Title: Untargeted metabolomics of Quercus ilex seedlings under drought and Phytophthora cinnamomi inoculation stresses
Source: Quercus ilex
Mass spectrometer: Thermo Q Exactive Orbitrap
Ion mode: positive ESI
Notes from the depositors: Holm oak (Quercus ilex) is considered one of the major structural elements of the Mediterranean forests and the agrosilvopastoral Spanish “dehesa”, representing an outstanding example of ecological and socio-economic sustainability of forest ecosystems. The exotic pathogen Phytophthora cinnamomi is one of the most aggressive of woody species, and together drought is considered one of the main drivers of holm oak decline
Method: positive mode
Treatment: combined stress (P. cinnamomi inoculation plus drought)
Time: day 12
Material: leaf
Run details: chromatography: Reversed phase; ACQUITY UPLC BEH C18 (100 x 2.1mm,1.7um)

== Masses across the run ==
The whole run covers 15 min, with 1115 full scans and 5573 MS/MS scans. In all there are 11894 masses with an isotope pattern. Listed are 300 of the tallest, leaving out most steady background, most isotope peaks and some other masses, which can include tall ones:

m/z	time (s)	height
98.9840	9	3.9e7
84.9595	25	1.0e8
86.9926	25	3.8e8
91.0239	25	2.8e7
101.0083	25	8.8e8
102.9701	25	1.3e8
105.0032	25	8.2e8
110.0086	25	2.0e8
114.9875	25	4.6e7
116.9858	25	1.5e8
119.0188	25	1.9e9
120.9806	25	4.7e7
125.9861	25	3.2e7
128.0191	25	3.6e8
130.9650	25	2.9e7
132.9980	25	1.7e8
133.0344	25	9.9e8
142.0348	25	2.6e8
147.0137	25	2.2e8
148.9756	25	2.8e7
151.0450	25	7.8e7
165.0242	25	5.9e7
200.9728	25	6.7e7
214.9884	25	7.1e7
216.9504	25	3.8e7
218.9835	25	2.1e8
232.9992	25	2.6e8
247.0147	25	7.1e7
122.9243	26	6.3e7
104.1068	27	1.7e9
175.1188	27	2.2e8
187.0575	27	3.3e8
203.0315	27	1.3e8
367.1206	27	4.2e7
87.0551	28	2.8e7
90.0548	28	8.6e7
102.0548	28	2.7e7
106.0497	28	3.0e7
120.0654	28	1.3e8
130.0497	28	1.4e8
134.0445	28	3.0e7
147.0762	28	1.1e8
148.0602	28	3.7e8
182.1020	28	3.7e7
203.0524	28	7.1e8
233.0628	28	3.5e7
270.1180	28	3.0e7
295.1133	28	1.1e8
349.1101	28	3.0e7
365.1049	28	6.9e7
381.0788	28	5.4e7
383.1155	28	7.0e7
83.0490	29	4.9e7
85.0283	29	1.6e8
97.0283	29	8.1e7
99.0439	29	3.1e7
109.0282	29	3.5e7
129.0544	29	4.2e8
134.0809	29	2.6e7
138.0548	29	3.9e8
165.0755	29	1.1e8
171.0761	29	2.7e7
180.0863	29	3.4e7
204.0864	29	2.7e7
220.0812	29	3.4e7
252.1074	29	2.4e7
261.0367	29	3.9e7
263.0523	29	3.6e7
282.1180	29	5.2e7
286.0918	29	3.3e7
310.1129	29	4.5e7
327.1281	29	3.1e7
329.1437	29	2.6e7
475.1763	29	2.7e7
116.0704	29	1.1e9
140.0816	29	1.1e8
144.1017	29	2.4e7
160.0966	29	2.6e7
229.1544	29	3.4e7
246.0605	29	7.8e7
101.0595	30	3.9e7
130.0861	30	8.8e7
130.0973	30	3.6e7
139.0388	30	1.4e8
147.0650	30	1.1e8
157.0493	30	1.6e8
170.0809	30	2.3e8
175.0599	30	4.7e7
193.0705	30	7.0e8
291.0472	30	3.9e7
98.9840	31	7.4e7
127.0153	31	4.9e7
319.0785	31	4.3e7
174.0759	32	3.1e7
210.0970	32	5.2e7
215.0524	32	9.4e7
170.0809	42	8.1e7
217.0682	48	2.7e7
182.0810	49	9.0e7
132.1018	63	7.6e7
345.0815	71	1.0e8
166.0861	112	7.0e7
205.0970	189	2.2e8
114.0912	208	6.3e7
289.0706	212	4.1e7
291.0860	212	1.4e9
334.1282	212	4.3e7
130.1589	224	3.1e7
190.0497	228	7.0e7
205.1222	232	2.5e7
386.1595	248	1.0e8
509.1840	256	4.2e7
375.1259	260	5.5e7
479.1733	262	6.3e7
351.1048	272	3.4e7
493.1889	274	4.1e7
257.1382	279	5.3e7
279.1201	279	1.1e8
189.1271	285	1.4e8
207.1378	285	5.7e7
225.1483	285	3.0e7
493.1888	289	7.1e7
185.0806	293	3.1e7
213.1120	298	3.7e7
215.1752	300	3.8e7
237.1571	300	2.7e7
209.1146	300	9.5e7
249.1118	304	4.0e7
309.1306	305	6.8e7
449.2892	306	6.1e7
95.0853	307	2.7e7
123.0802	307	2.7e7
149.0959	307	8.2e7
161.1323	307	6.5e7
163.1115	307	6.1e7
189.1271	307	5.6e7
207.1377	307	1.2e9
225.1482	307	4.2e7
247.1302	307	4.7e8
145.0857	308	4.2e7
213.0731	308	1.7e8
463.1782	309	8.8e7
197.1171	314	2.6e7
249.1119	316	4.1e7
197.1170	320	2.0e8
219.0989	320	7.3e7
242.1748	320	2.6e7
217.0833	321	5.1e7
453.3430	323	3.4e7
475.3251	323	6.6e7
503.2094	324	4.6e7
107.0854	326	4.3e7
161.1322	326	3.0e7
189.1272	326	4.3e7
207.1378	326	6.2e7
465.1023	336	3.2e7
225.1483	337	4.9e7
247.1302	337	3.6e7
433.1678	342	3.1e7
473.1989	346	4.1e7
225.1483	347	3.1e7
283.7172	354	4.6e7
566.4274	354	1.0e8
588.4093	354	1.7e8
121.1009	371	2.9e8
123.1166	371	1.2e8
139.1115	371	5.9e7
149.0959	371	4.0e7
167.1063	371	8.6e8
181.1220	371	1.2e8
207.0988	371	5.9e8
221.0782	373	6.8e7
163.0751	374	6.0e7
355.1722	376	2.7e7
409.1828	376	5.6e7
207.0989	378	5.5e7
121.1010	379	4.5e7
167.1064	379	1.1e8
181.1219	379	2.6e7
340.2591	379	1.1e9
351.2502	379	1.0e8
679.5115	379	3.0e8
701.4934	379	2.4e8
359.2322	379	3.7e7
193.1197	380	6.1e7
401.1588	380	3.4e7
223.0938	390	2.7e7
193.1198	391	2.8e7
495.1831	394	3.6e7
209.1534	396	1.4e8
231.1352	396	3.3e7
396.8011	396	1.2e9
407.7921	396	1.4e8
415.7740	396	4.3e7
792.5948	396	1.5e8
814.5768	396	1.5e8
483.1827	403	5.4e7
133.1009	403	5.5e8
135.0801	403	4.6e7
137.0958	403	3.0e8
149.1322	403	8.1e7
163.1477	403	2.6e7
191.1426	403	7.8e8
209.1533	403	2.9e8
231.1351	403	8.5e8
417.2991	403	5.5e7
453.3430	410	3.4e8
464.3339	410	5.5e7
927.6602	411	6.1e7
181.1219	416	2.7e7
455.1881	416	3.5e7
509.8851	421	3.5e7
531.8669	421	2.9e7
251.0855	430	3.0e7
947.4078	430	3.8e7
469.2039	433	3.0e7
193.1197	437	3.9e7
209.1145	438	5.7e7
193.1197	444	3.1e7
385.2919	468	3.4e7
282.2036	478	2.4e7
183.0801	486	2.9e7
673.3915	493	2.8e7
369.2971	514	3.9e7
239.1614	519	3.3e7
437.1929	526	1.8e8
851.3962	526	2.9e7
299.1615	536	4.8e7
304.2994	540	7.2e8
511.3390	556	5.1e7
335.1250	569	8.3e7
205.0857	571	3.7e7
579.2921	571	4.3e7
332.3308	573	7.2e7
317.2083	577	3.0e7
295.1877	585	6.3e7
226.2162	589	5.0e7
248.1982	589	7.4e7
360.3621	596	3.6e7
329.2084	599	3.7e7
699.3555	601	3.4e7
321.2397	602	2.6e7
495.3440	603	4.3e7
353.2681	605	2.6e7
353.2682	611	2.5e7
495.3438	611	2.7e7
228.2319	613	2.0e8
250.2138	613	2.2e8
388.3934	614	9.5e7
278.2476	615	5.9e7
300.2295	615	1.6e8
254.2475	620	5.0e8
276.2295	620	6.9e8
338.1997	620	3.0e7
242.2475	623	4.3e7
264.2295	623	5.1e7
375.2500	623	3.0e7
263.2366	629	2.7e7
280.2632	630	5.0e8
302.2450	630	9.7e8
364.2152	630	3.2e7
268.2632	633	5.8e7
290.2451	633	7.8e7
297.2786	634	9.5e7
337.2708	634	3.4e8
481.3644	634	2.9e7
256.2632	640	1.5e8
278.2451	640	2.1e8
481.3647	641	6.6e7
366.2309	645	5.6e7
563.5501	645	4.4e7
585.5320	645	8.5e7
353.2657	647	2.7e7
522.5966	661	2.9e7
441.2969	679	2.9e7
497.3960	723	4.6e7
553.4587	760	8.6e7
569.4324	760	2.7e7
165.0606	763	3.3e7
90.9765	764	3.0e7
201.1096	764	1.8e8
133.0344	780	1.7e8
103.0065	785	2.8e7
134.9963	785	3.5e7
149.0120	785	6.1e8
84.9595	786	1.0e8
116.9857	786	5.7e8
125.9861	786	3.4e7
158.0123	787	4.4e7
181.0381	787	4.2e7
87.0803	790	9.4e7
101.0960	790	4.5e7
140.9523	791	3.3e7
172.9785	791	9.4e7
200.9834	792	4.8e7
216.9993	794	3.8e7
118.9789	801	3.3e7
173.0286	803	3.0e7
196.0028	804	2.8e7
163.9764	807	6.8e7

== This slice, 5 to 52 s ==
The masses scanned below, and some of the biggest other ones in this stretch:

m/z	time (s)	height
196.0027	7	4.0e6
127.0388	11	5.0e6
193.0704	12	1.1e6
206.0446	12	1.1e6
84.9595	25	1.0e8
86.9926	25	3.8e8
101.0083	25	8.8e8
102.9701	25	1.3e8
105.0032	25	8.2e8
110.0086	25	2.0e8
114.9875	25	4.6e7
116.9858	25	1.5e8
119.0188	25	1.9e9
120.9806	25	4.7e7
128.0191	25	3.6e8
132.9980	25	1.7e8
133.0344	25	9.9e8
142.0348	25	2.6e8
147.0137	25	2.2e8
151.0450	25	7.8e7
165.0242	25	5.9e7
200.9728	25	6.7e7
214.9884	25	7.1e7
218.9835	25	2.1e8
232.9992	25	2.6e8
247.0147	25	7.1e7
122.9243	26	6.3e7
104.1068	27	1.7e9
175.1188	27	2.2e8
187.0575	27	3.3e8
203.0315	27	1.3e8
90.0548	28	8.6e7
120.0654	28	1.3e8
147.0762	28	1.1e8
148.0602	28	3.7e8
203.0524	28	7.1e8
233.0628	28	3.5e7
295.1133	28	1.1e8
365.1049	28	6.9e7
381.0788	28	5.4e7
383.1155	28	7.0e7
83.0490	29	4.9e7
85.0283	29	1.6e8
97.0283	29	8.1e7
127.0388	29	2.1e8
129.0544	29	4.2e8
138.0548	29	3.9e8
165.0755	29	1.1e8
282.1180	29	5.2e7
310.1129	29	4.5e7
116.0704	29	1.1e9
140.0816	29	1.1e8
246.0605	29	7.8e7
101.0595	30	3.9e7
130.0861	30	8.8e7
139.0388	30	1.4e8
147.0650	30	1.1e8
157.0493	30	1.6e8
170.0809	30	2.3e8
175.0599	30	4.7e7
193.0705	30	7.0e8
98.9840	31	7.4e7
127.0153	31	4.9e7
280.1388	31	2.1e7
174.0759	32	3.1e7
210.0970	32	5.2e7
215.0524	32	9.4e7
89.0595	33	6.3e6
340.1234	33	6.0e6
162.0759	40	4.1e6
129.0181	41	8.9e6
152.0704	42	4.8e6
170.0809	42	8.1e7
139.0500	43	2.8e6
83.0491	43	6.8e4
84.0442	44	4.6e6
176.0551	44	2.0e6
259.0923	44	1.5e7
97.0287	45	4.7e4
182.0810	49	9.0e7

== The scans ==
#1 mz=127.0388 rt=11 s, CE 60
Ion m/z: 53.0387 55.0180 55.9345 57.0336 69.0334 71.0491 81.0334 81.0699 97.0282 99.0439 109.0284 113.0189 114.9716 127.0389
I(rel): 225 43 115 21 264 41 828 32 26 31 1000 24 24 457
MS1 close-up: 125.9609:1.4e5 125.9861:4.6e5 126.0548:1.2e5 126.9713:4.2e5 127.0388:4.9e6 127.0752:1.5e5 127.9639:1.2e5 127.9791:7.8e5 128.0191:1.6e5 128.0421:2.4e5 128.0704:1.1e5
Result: Ion formula C6H7O3+; adduct and structure open.
Peaks: m/z 53.0387 C4H5+ | m/z 55.0180 C3H3O+ | m/z 69.0334 C4H5O+ | m/z 71.0491 C4H7O+ | m/z 81.0334 C5H5O+ | m/z 109.0284 C6H5O2+ | m/z 127.0389 C6H7O3+ (precursor)

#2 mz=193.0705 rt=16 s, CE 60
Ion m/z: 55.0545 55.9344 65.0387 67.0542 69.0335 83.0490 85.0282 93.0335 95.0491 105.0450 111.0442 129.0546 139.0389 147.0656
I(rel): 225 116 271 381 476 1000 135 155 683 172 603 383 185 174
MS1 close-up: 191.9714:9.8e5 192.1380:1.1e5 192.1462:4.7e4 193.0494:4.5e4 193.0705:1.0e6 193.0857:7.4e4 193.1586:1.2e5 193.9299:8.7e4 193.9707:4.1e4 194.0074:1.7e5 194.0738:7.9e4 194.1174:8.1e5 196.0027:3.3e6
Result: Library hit: Quinic acid; C7H12O6; [M+H]+; O=C(O)C1(O)CC(O)C(O)C(O)C1.
Peaks: m/z 55.0545 C4H7+ | m/z 65.0387 C5H5+ | m/z 67.0542 C5H7+ | m/z 69.0335 C4H5O+ | m/z 83.0490 C5H7O+ | m/z 85.0282 C4H5O2+ | m/z 93.0335 C6H5O+ | m/z 95.0491 C6H7O+ | m/z 111.0442 C6H7O2+ | m/z 129.0546 C6H9O3+ | m/z 139.0389 C7H7O3+ | m/z 147.0656 C6H11O4+

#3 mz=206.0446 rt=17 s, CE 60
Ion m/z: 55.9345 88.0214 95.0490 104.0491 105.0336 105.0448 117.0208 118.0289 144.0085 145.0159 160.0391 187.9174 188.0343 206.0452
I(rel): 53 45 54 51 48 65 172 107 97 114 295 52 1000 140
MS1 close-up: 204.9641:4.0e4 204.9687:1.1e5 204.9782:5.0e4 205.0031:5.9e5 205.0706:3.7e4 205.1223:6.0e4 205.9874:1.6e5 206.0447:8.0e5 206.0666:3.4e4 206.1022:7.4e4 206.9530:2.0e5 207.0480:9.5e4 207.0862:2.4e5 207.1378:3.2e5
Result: Ion C10H8NO4+, likely [M+H]+ of C10H7NO4; structure open.
Peaks: m/z 104.0491 C7H6N+ | m/z 105.0336 C7H5O+ | m/z 118.0289 C7H4NO+ | m/z 160.0391 C9H6NO2+ | m/z 188.0343 C10H6NO3+ | m/z 206.0452 C10H8NO4+ (precursor)

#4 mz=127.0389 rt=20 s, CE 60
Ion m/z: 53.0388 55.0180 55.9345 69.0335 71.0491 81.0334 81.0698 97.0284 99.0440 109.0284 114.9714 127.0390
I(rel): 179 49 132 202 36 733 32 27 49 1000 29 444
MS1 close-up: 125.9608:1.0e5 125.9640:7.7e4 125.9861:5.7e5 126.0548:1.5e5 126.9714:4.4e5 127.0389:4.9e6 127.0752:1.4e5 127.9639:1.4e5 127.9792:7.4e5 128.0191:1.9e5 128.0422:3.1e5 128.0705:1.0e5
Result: Ion formula C6H7O3+; adduct and structure open.
Peaks: m/z 53.0388 C4H5+ | m/z 55.0180 C3H3O+ | m/z 69.0335 C4H5O+ | m/z 81.0334 C5H5O+ | m/z 99.0440 C5H7O2+ | m/z 109.0284 C6H5O2+ | m/z 127.0390 C6H7O3+ (precursor)

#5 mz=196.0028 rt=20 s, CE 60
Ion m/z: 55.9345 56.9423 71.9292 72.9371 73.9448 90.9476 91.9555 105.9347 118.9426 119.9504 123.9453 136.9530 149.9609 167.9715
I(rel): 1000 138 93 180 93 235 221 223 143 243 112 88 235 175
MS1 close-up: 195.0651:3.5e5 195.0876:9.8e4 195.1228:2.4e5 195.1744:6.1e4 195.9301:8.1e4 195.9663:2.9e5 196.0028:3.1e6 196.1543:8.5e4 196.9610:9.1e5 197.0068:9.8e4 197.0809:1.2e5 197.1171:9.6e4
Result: Likely inorganic or metal-containing ion.

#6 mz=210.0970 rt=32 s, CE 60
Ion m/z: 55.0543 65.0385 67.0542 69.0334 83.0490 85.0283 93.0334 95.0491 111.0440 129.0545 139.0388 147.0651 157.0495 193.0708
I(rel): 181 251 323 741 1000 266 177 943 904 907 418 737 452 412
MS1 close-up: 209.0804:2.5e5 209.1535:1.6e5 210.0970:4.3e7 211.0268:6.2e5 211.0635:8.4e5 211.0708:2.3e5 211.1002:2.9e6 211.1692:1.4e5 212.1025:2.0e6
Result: Tentatively Quinic acid, O=C(O)C1(O)CC(O)C(O)C(O)C1 or a related isomer (C7H12O6, [M+NH4]+).
Structure candidates for C7H12O6 [M+NH4]+, most likely first: Quinic acid, O=C(O)C1(O)CC(O)C(O)C(O)C1, p=36% | 1,2,3,4-tetrahydroxycyclohexane-1-carboxylic acid, O=C(O)C1(O)CCC(O)C(O)C1O, p=4% | not listed, p=60%
Peaks: m/z 55.0543 C4H7+ | m/z 65.0385 C5H5+ | m/z 67.0542 C5H7+ | m/z 69.0334 C4H5O+ | m/z 83.0490 C5H7O+ | m/z 85.0283 C4H5O2+ | m/z 93.0334 C6H5O+ | m/z 95.0491 C6H7O+ | m/z 111.0440 C6H7O2+ | m/z 129.0545 C6H9O3+ | m/z 139.0388 C7H7O3+ | m/z 147.0651 C6H11O4+ | m/z 157.0495 C7H9O4+ | m/z 193.0708 C7H13O6+

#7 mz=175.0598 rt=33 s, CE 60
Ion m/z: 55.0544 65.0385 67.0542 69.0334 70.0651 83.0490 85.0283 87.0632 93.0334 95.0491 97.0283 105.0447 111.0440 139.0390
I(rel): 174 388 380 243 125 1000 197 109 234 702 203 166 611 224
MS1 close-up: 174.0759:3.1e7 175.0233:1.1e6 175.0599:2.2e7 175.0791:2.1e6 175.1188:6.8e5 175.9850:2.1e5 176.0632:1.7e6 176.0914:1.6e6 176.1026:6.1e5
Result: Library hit: Quinic acid; C7H12O6; [M+H-H2O]+; O=C(O)C1(O)CC(O)C(O)C(O)C1.
Peaks: m/z 55.0544 C4H7+ | m/z 65.0385 C5H5+ | m/z 67.0542 C5H7+ | m/z 69.0334 C4H5O+ | m/z 83.0490 C5H7O+ | m/z 85.0283 C4H5O2+ | m/z 93.0334 C6H5O+ | m/z 95.0491 C6H7O+ | m/z 97.0283 C5H5O2+ | m/z 111.0440 C6H7O2+ | m/z 139.0390 C7H7O3+

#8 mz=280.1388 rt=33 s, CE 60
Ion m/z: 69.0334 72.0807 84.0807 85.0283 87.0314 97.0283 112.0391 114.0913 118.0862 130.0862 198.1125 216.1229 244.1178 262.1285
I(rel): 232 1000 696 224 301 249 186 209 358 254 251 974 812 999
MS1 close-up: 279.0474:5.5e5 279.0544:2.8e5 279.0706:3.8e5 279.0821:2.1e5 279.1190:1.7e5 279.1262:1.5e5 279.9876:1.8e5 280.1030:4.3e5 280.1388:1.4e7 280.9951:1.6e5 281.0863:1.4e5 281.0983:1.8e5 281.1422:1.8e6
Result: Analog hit: a known compound | CC(C)(C)C(N)C(=O)OCC(=O)C(O)C(O)C(O)CO | [M+H]+ | delta -14.0157 | -CH2. Ion C11H22NO7+, neutral C11H21NO7. Likely change: one CH2 fewer (demethylated form or lower homolog). The formula is firmer than the structure.
Peaks: m/z 72.0807 C4H10N+ | m/z 84.0807 C5H10N+ | m/z 85.0283 C4H5O2+ | m/z 97.0283 C5H5O2+ | m/z 114.0913 C6H12NO+ | m/z 118.0862 C5H12NO2+ | m/z 130.0862 C6H12NO2+ | m/z 198.1125 C10H16NO3+ | m/z 216.1229 C10H18NO4+ | m/z 244.1178 C11H18NO5+ | m/z 262.1285 C11H20NO6+

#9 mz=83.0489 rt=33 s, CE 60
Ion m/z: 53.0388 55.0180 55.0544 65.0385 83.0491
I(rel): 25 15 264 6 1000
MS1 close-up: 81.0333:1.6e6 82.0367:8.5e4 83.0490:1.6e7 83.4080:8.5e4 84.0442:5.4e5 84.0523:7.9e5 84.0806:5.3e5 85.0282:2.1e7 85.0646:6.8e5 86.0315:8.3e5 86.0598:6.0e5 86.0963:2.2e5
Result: Elutes with scan 7, whose fragments include this mass, so it may be a piece formed before the scan. Going by this scan only: Ion formula C5H7O+; adduct and structure open.
Peaks: m/z 53.0388 C4H5+ | m/z 55.0180 C3H3O+ | m/z 55.0544 C4H7+ | m/z 83.0491 C5H7O+ (precursor)

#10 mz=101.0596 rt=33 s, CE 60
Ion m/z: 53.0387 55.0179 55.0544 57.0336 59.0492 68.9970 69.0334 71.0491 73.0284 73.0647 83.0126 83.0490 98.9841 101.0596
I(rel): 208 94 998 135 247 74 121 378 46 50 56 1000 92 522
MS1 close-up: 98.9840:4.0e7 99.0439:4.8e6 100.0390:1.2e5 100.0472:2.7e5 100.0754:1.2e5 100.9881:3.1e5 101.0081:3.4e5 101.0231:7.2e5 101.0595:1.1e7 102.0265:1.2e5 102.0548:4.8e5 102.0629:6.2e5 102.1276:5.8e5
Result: Ion C5H9O2+, likely [M+H]+ of C5H8O2; structure open.
Structure candidates for C5H8O2 [M+H]+, most likely first: 5-valerolactone, O=C1CCCCO1, p=46% | pent-2-enoic acid, CCC=CC(=O)O, p=9% | 4-ethyloxetan-2-one, CCC1CC(=O)O1, p=5% | not listed, p=40%
Peaks: m/z 53.0387 C4H5+ | m/z 55.0179 C3H3O+ | m/z 55.0544 C4H7+ | m/z 57.0336 C3H5O+ | m/z 59.0492 C3H7O+ | m/z 69.0334 C4H5O+ | m/z 71.0491 C4H7O+ | m/z 73.0284 C3H5O2+ | m/z 73.0647 C4H9O+ | m/z 83.0490 C5H7O+ | m/z 101.0596 C5H9O2+ (precursor)

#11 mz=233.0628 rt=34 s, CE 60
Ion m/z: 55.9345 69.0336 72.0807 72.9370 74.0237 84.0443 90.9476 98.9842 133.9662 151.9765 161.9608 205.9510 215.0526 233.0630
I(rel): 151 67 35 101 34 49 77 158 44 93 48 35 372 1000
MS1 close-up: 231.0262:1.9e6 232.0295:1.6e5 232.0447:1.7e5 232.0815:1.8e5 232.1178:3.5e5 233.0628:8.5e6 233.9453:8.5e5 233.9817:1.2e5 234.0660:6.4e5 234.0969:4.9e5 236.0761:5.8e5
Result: Ion formula C7H14NaO7+; adduct and structure open. Another ion of the same compound would help confirm this.
Peaks: m/z 69.0336 C4H5O+ | m/z 215.0526 C7H12NaO6+ | m/z 233.0630 C7H14NaO7+ (precursor)

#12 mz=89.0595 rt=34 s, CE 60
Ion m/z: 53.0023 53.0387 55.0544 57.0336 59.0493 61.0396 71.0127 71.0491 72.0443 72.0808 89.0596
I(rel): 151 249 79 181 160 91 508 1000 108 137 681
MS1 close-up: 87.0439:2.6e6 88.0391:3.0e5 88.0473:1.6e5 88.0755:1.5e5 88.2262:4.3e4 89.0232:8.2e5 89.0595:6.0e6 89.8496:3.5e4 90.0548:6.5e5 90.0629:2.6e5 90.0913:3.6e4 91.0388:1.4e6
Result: Ion C4H9O2+, likely [M+H]+ of C4H8O2; structure open.
Structure candidates for C4H8O2 [M+H]+, most likely first: isobutanoate, CC(C)C(=O)O, p=35% | 2-hydroxy-2-methylpropanal, CC(C)(O)C=O, p=6% | 1-Hydroxybutan-2-one, CCC(=O)CO, p=5% | but-2-ene-1,4-diol, OCC=CCO, p=4% | 1,4-Dioxane, C1COCCO1, p=3% | not listed, p=47%
Peaks: m/z 53.0387 C4H5+ | m/z 57.0336 C3H5O+ | m/z 59.0493 C3H7O+ | m/z 71.0491 C4H7O+ | m/z 89.0596 C4H9O2+ (precursor)

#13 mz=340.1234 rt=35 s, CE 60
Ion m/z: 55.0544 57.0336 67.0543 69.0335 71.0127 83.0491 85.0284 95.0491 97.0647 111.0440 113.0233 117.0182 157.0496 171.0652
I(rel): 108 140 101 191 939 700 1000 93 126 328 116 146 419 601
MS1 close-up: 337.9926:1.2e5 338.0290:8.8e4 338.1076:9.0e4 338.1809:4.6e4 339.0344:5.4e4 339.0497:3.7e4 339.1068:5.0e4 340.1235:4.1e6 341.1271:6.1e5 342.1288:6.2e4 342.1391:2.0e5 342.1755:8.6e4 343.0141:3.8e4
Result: Ion formula probably C12H22NO10+.
Peaks: m/z 55.0544 C4H7+ | m/z 57.0336 C3H5O+ | m/z 67.0543 C5H7+ | m/z 69.0335 C4H5O+ | m/z 71.0127 C3H3O2+ | m/z 83.0491 C5H7O+ | m/z 85.0284 C4H5O2+ | m/z 95.0491 C6H7O+ | m/z 97.0647 C6H9O+ | m/z 111.0440 C6H7O2+ | m/z 113.0233 C5H5O3+ | m/z 117.0182 C4H5O4+ | m/z 157.0496 C7H9O4+ | m/z 171.0652 C8H11O4+

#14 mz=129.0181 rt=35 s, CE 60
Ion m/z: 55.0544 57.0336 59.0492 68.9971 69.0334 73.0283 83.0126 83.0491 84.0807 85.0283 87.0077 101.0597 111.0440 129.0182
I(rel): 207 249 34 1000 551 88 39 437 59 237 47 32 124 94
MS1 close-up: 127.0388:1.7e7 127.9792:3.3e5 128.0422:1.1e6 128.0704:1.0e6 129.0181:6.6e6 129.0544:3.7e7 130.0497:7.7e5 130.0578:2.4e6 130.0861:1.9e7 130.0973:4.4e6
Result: Ion formula C5H5O4+; adduct and structure open. Possibly formed in the source.
Peaks: m/z 57.0336 C3H5O+ | m/z 68.9971 C3HO2+ | m/z 73.0283 C3H5O2+ | m/z 85.0283 C4H5O2+ | m/z 87.0077 C3H3O3+ | m/z 129.0182 C5H5O4+ (precursor)

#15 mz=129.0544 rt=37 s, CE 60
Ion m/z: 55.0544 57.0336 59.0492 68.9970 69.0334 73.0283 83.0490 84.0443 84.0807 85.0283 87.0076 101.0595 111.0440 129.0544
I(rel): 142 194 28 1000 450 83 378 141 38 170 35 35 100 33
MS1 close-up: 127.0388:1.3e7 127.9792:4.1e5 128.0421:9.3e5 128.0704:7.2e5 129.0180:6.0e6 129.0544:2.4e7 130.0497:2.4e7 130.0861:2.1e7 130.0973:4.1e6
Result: Ion formula C6H9O3+; adduct and structure open. Possibly formed in the source.
Peaks: m/z 55.0544 C4H7+ | m/z 57.0336 C3H5O+ | m/z 68.9970 C3HO2+ | m/z 69.0334 C4H5O+ | m/z 73.0283 C3H5O2+ | m/z 83.0490 C5H7O+ | m/z 85.0283 C4H5O2+ | m/z 111.0440 C6H7O2+ | m/z 129.0544 C6H9O3+ (precursor)

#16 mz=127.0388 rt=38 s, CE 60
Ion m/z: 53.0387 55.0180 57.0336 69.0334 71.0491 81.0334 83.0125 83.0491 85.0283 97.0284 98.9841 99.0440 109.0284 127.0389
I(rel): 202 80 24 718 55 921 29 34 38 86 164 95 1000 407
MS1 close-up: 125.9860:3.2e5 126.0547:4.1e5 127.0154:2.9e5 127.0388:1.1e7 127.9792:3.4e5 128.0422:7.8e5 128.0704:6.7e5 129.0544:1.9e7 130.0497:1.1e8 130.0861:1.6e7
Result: Ion formula C6H7O3+; adduct and structure open.
Peaks: m/z 53.0387 C4H5+ | m/z 55.0180 C3H3O+ | m/z 69.0334 C4H5O+ | m/z 71.0491 C4H7O+ | m/z 81.0334 C5H5O+ | m/z 97.0284 C5H5O2+ | m/z 99.0440 C5H7O2+ | m/z 109.0284 C6H5O2+ | m/z 127.0389 C6H7O3+ (precursor)

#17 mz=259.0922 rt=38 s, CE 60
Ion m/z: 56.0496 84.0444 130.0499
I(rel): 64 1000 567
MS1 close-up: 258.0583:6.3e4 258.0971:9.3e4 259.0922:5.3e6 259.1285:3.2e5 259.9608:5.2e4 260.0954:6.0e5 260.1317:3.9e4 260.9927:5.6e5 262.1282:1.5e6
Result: Ion formula C10H15N2O6+; adduct and structure open.
Peaks: m/z 56.0496 C3H6N+ | m/z 84.0444 C4H6NO+ | m/z 130.0499 C5H8NO3+

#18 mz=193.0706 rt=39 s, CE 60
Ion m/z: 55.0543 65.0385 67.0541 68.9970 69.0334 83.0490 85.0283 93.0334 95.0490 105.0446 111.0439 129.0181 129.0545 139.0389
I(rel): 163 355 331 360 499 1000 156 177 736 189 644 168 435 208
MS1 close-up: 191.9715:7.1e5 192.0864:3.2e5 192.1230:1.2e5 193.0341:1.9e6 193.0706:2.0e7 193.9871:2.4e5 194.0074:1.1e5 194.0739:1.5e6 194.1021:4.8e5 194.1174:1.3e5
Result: Appears at about the same time as scan 7, and the two masses fit one molecule, C7H12O6, as [M+H-H2O]+ there and [M+H]+ here. Level 2: Quinic acid | C7H12O6 | [M+H]+ | O=C(O)C1(O)CC(O)C(O)C(O)C1.
Peaks: m/z 55.0543 C4H7+ | m/z 65.0385 C5H5+ | m/z 67.0541 C5H7+ | m/z 68.9970 C3HO2+ | m/z 69.0334 C4H5O+ | m/z 83.0490 C5H7O+ | m/z 85.0283 C4H5O2+ | m/z 93.0334 C6H5O+ | m/z 95.0490 C6H7O+ | m/z 111.0439 C6H7O2+ | m/z 129.0545 C6H9O3+ | m/z 139.0389 C7H7O3+

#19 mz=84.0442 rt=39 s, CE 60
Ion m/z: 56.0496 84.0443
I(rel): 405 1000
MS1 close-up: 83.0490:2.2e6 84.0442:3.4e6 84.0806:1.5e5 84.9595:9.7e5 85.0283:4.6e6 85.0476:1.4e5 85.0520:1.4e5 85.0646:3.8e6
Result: Elutes with scan 17, whose fragments include this mass, so it may be a piece broken off in the ion source. Without that clue: Ion C4H6NO+, likely [M+H]+ of C4H5NO; structure open. A better scan would help confirm this.
Peaks: m/z 56.0496 C3H6N+ | m/z 84.0443 C4H6NO+ (precursor)

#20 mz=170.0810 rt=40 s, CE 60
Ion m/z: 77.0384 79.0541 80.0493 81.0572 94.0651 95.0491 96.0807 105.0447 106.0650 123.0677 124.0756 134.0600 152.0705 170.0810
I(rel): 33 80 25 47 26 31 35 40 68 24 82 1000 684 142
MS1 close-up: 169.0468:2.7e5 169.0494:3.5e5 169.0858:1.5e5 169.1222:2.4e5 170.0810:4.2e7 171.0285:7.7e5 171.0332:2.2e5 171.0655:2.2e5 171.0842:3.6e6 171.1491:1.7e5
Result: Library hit: pyridoxine; C8H11NO3; [M+H]+; c1nc(C)c(O)c(CO)c1CO.
Peaks: m/z 77.0384 C6H5+ | m/z 79.0541 C6H7+ | m/z 80.0493 C5H6N+ | m/z 94.0651 C6H8N+ | m/z 96.0807 C6H10N+ | m/z 106.0650 C7H8N+ | m/z 124.0756 C7H10NO+ | m/z 134.0600 C8H8NO+ | m/z 152.0705 C8H10NO2+ | m/z 170.0810 C8H12NO3+ (precursor)

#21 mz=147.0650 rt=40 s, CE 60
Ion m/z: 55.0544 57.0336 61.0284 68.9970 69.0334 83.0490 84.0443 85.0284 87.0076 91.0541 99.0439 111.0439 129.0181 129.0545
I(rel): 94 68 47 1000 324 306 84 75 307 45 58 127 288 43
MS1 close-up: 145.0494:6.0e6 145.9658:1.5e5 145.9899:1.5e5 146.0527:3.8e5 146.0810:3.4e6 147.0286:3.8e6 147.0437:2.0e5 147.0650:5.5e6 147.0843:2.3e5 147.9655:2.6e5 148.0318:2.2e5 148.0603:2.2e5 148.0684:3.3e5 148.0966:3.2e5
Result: Ion formula C6H11O4+; adduct and structure open. Possibly formed in the source.
Peaks: m/z 55.0544 C4H7+ | m/z 57.0336 C3H5O+ | m/z 61.0284 C2H5O2+ | m/z 68.9970 C3HO2+ | m/z 69.0334 C4H5O+ | m/z 83.0490 C5H7O+ | m/z 85.0284 C4H5O2+ | m/z 87.0076 C3H3O3+ | m/z 99.0439 C5H7O2+ | m/z 111.0439 C6H7O2+ | m/z 129.0545 C6H9O3+

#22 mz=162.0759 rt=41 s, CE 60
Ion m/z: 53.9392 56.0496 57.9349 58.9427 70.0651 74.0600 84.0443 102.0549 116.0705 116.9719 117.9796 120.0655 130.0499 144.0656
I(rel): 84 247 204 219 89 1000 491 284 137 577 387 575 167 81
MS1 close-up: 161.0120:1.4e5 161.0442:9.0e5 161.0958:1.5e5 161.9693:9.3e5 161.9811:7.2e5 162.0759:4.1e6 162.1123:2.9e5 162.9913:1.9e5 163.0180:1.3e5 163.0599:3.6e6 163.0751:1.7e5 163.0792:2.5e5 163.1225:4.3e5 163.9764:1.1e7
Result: Ion C6H12NO4+, likely [M+H]+ of C6H11NO4; structure open.
Structure candidates for C6H11NO4 [M+H]+, most likely first: N-acetyl-threonine, CC(=O)NC(C(=O)O)C(C)O, p=21% | not listed, p=79%
Peaks: m/z 56.0496 C3H6N+ | m/z 70.0651 C4H8N+ | m/z 74.0600 C3H8NO+ | m/z 84.0443 C4H6NO+ | m/z 102.0549 C4H8NO2+ | m/z 116.0705 C5H10NO2+ | m/z 120.0655 C4H10NO3+ | m/z 130.0499 C5H8NO3+ | m/z 144.0656 C6H10NO3+

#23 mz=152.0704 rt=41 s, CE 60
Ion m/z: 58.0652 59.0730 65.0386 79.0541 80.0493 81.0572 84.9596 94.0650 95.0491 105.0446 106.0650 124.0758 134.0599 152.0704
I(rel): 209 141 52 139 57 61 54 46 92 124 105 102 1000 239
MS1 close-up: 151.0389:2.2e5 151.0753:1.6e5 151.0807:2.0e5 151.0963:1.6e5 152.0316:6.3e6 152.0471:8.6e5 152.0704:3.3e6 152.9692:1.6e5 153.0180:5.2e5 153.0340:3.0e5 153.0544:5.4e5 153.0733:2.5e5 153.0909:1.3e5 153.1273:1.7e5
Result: Appears at about the same time as scan 20, and the two masses fit one molecule, C8H11NO3, as [M+H]+ there and [M+H-H2O]+ here. So this ion is probably C8H10NO2+.
Peaks: m/z 65.0386 C5H5+ | m/z 79.0541 C6H7+ | m/z 80.0493 C5H6N+ | m/z 94.0650 C6H8N+ | m/z 95.0491 C6H7O+ | m/z 106.0650 C7H8N+ | m/z 124.0758 C7H10NO+ | m/z 134.0599 C8H8NO+ | m/z 152.0704 C8H10NO2+ (precursor)

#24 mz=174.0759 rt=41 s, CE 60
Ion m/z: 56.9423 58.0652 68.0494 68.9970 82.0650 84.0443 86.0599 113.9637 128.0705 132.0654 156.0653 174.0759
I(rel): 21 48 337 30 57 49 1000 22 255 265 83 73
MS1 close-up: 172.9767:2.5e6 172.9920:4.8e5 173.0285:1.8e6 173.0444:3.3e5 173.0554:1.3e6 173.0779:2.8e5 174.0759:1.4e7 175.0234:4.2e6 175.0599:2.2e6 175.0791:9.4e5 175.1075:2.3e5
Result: [M+H]+, C7H11NO4, CC(=O)N1CC(O)CC1C(=O)O, Oxaceprol [level 2].
Peaks: m/z 58.0652 C3H8N+ | m/z 68.0494 C4H6N+ | m/z 86.0599 C4H8NO+ | m/z 128.0705 C6H10NO2+ | m/z 132.0654 C5H10NO3+ | m/z 156.0653 C7H10NO3+ | m/z 174.0759 C7H12NO4+ (precursor)

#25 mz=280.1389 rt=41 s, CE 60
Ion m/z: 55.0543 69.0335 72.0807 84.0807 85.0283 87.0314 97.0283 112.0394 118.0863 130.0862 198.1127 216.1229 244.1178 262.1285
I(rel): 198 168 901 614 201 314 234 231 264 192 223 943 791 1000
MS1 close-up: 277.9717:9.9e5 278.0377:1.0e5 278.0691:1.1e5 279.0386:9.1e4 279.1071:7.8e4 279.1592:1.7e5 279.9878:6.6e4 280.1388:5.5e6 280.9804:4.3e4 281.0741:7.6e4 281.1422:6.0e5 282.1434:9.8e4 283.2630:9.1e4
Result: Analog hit: a known compound | CC(C)(C)C(N)C(=O)OCC(=O)C(O)C(O)C(O)CO | [M+H]+ | delta -14.0157 | -CH2. That gives C11H21NO7 ([M+H]+). The link is tentative.
Peaks: m/z 55.0543 C4H7+ | m/z 72.0807 C4H10N+ | m/z 84.0807 C5H10N+ | m/z 85.0283 C4H5O2+ | m/z 97.0283 C5H5O2+ | m/z 118.0863 C5H12NO2+ | m/z 130.0862 C6H12NO2+ | m/z 198.1127 C10H16NO3+ | m/z 216.1229 C10H18NO4+ | m/z 244.1178 C11H18NO5+ | m/z 262.1285 C11H20NO6+

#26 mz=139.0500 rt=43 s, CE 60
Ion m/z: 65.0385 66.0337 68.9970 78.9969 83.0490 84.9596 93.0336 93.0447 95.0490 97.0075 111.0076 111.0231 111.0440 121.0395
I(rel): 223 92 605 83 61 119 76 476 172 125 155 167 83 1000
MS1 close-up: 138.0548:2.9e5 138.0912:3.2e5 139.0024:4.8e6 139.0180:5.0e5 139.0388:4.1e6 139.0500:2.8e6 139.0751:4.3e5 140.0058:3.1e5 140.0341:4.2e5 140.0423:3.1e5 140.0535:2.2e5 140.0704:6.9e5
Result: Ion C6H7N2O2+, likely [M+H]+ of C6H6N2O2; structure open.
Peaks: m/z 65.0385 C5H5+ | m/z 66.0337 C4H4N+ | m/z 68.9970 C3HO2+ | m/z 83.0490 C5H7O+ | m/z 93.0447 C5H5N2+ | m/z 121.0395 C6H5N2O+

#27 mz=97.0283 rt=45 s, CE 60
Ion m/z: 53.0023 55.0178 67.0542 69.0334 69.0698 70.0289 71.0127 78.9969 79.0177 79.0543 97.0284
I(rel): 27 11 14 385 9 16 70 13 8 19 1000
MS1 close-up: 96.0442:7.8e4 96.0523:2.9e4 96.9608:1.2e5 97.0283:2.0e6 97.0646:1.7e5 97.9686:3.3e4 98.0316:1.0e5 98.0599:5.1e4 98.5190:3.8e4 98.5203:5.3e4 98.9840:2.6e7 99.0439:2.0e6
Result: Ion C5H5O2+, likely [M+H]+ of C5H4O2; structure open.
Structure candidates for C5H4O2 [M+H]+, most likely first: 4-Pyrone, O=c1ccocc1, p=10% | 2,5-dioxabicyclo[4.1.0]hepta-1(6),3-diene, C1=COC2=C(C2)O1, p=5% | not listed, p=85%
Peaks: m/z 53.0023 C3HO+ | m/z 69.0334 C4H5O+ | m/z 71.0127 C3H3O2+ | m/z 97.0284 C5H5O2+ (precursor)

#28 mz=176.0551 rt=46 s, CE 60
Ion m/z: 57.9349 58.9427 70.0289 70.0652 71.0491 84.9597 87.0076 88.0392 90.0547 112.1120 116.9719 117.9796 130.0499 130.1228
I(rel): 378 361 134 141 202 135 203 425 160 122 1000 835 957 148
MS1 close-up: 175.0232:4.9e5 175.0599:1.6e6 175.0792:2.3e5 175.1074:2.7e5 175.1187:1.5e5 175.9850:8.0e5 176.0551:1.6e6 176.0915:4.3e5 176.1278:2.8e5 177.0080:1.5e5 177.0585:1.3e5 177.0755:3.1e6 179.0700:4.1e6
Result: Ion formula probably C6H10NO5+. Much of the strong signal is not assigned to this ion. The spectrum may be mixed.

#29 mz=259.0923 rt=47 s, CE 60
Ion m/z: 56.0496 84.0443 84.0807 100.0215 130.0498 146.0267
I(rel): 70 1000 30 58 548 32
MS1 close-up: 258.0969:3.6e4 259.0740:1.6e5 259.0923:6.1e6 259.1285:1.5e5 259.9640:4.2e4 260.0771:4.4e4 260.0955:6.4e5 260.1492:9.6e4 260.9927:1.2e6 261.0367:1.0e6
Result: Ion formula C10H15N2O6+; adduct and structure open.
Peaks: m/z 56.0496 C3H6N+ | m/z 84.0443 C4H6NO+ | m/z 130.0498 C5H8NO3+

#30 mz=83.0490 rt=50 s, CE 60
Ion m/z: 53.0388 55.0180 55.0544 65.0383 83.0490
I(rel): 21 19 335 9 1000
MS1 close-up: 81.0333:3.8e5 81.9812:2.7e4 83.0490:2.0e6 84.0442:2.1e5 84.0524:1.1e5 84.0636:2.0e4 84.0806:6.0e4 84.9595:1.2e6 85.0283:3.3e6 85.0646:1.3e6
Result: Ion formula C5H7O+; adduct and structure open.
Peaks: m/z 53.0388 C4H5+ | m/z 55.0180 C3H3O+ | m/z 55.0544 C4H7+ | m/z 83.0490 C5H7O+ (precursor)

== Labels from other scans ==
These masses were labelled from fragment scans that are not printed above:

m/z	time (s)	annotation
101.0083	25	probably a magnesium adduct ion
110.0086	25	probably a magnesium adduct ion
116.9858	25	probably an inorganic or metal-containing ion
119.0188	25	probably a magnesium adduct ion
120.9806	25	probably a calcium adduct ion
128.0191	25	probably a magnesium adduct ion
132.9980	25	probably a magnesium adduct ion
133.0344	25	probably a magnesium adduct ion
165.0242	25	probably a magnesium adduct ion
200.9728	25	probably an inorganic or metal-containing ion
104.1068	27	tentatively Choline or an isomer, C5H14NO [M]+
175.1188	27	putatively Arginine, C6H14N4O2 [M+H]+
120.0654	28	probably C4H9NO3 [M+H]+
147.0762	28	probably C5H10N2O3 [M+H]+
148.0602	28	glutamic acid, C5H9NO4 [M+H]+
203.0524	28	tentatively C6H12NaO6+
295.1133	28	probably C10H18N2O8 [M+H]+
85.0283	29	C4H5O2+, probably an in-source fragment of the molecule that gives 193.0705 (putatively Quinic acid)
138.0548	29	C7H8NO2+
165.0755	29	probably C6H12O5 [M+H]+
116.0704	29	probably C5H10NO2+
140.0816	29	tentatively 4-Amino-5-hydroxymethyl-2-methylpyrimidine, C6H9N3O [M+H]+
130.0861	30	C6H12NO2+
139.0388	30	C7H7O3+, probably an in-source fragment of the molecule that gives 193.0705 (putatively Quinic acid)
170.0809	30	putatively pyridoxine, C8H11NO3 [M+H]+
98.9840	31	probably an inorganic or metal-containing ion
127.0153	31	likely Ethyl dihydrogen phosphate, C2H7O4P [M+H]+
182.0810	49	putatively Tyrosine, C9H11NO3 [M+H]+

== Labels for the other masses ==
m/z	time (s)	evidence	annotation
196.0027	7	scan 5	probably an inorganic or metal-containing ion
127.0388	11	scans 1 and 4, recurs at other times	C6H7O3+ (perhaps background, or a peak's tail)
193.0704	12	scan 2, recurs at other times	putatively Quinic acid, C7H12O6 [M+H]+ (perhaps background, or a peak's tail)
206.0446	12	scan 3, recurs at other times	probably C10H7NO4 [M+H]+ (perhaps background, or a peak's tail)
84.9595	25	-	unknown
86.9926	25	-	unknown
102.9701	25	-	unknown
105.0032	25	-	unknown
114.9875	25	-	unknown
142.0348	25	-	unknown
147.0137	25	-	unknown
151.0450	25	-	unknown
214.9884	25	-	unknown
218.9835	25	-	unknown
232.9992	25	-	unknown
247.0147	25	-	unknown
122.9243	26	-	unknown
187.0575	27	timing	probably [M+Na]+ of the molecule that gives 165.0755 (C6H12O5)
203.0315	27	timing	probably [M+K]+ of the molecule that gives 165.0755 (C6H12O5)
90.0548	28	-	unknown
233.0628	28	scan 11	probably C7H14NaO7+
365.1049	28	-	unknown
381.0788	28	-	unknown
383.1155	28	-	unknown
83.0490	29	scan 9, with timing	C5H7O+, probably an in-source fragment of the molecule that gives 193.0705 (putatively Quinic acid)
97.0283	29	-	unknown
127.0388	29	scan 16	C6H7O3+
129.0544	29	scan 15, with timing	C6H9O3+, probably an in-source fragment of the molecule that gives 193.0705 (putatively Quinic acid)
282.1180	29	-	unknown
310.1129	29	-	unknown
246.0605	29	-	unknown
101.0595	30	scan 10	probably C5H8O2 [M+H]+
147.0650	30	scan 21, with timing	probably [M+H-H2O]+ of the molecule that gives 165.0755 (C6H12O5)
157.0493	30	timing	probably [M+H-2H2O]+ of the molecule that gives 193.0705 (putatively Quinic acid)
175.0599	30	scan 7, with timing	probably [M+H-H2O]+ of the molecule that gives 193.0705 (putatively Quinic acid)
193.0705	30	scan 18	putatively Quinic acid, C7H12O6 [M+H]+
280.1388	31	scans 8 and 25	probably C11H21NO7 [M+H]+
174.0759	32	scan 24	putatively Oxaceprol, C7H11NO4 [M+H]+
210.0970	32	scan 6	tentatively Quinic acid or an isomer, C7H12O6 [M+NH4]+
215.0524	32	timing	probably [M+Na]+ of the molecule that gives 210.0970 (tentatively Quinic acid or an isomer)
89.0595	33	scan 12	probably C4H8O2 [M+H]+
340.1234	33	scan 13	tentatively C12H22NO10+
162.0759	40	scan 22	probably C6H11NO4 [M+H]+
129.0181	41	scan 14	C5H5O4+
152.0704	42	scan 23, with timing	probably [M+H-H2O]+ of the molecule that gives 170.0809 (putatively pyridoxine)
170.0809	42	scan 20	putatively pyridoxine, C8H11NO3 [M+H]+
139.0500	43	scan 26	probably C6H6N2O2 [M+H]+
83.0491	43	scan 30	C5H7O+
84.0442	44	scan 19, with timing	C4H6NO+, probably an in-source fragment of the molecule that gives 259.0923 (C10H15N2O6+)
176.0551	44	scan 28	tentatively C6H10NO5+ (the spectrum may be mixed)
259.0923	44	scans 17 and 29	C10H15N2O6+
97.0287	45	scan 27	probably C5H4O2 [M+H]+

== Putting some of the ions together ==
- At 29 s, 4 masses probably come from one molecule, C6H12O5: 165.0755 [M+H]+, 187.0575 [M+Na]+, 203.0315 [M+K]+ and 147.0650 [M+H-H2O]+.
- At 30 s, 7 masses probably come from one molecule, putatively Quinic acid (C7H12O6): 193.0705 [M+H]+, 175.0599 [M+H-H2O]+, 157.0493 [M+H-2H2O]+, 83.0490 fragment, 85.0283 fragment, 129.0544 fragment and 139.0388 fragment.
- At 32 s, 2 masses probably come from one molecule, tentatively Quinic acid or an isomer (C7H12O6): 210.0970 [M+NH4]+ and 215.0524 [M+Na]+.
- At 42 s, 2 masses probably come from one molecule, putatively pyridoxine (C8H11NO3): 170.0809 [M+H]+ and 152.0704 [M+H-H2O]+.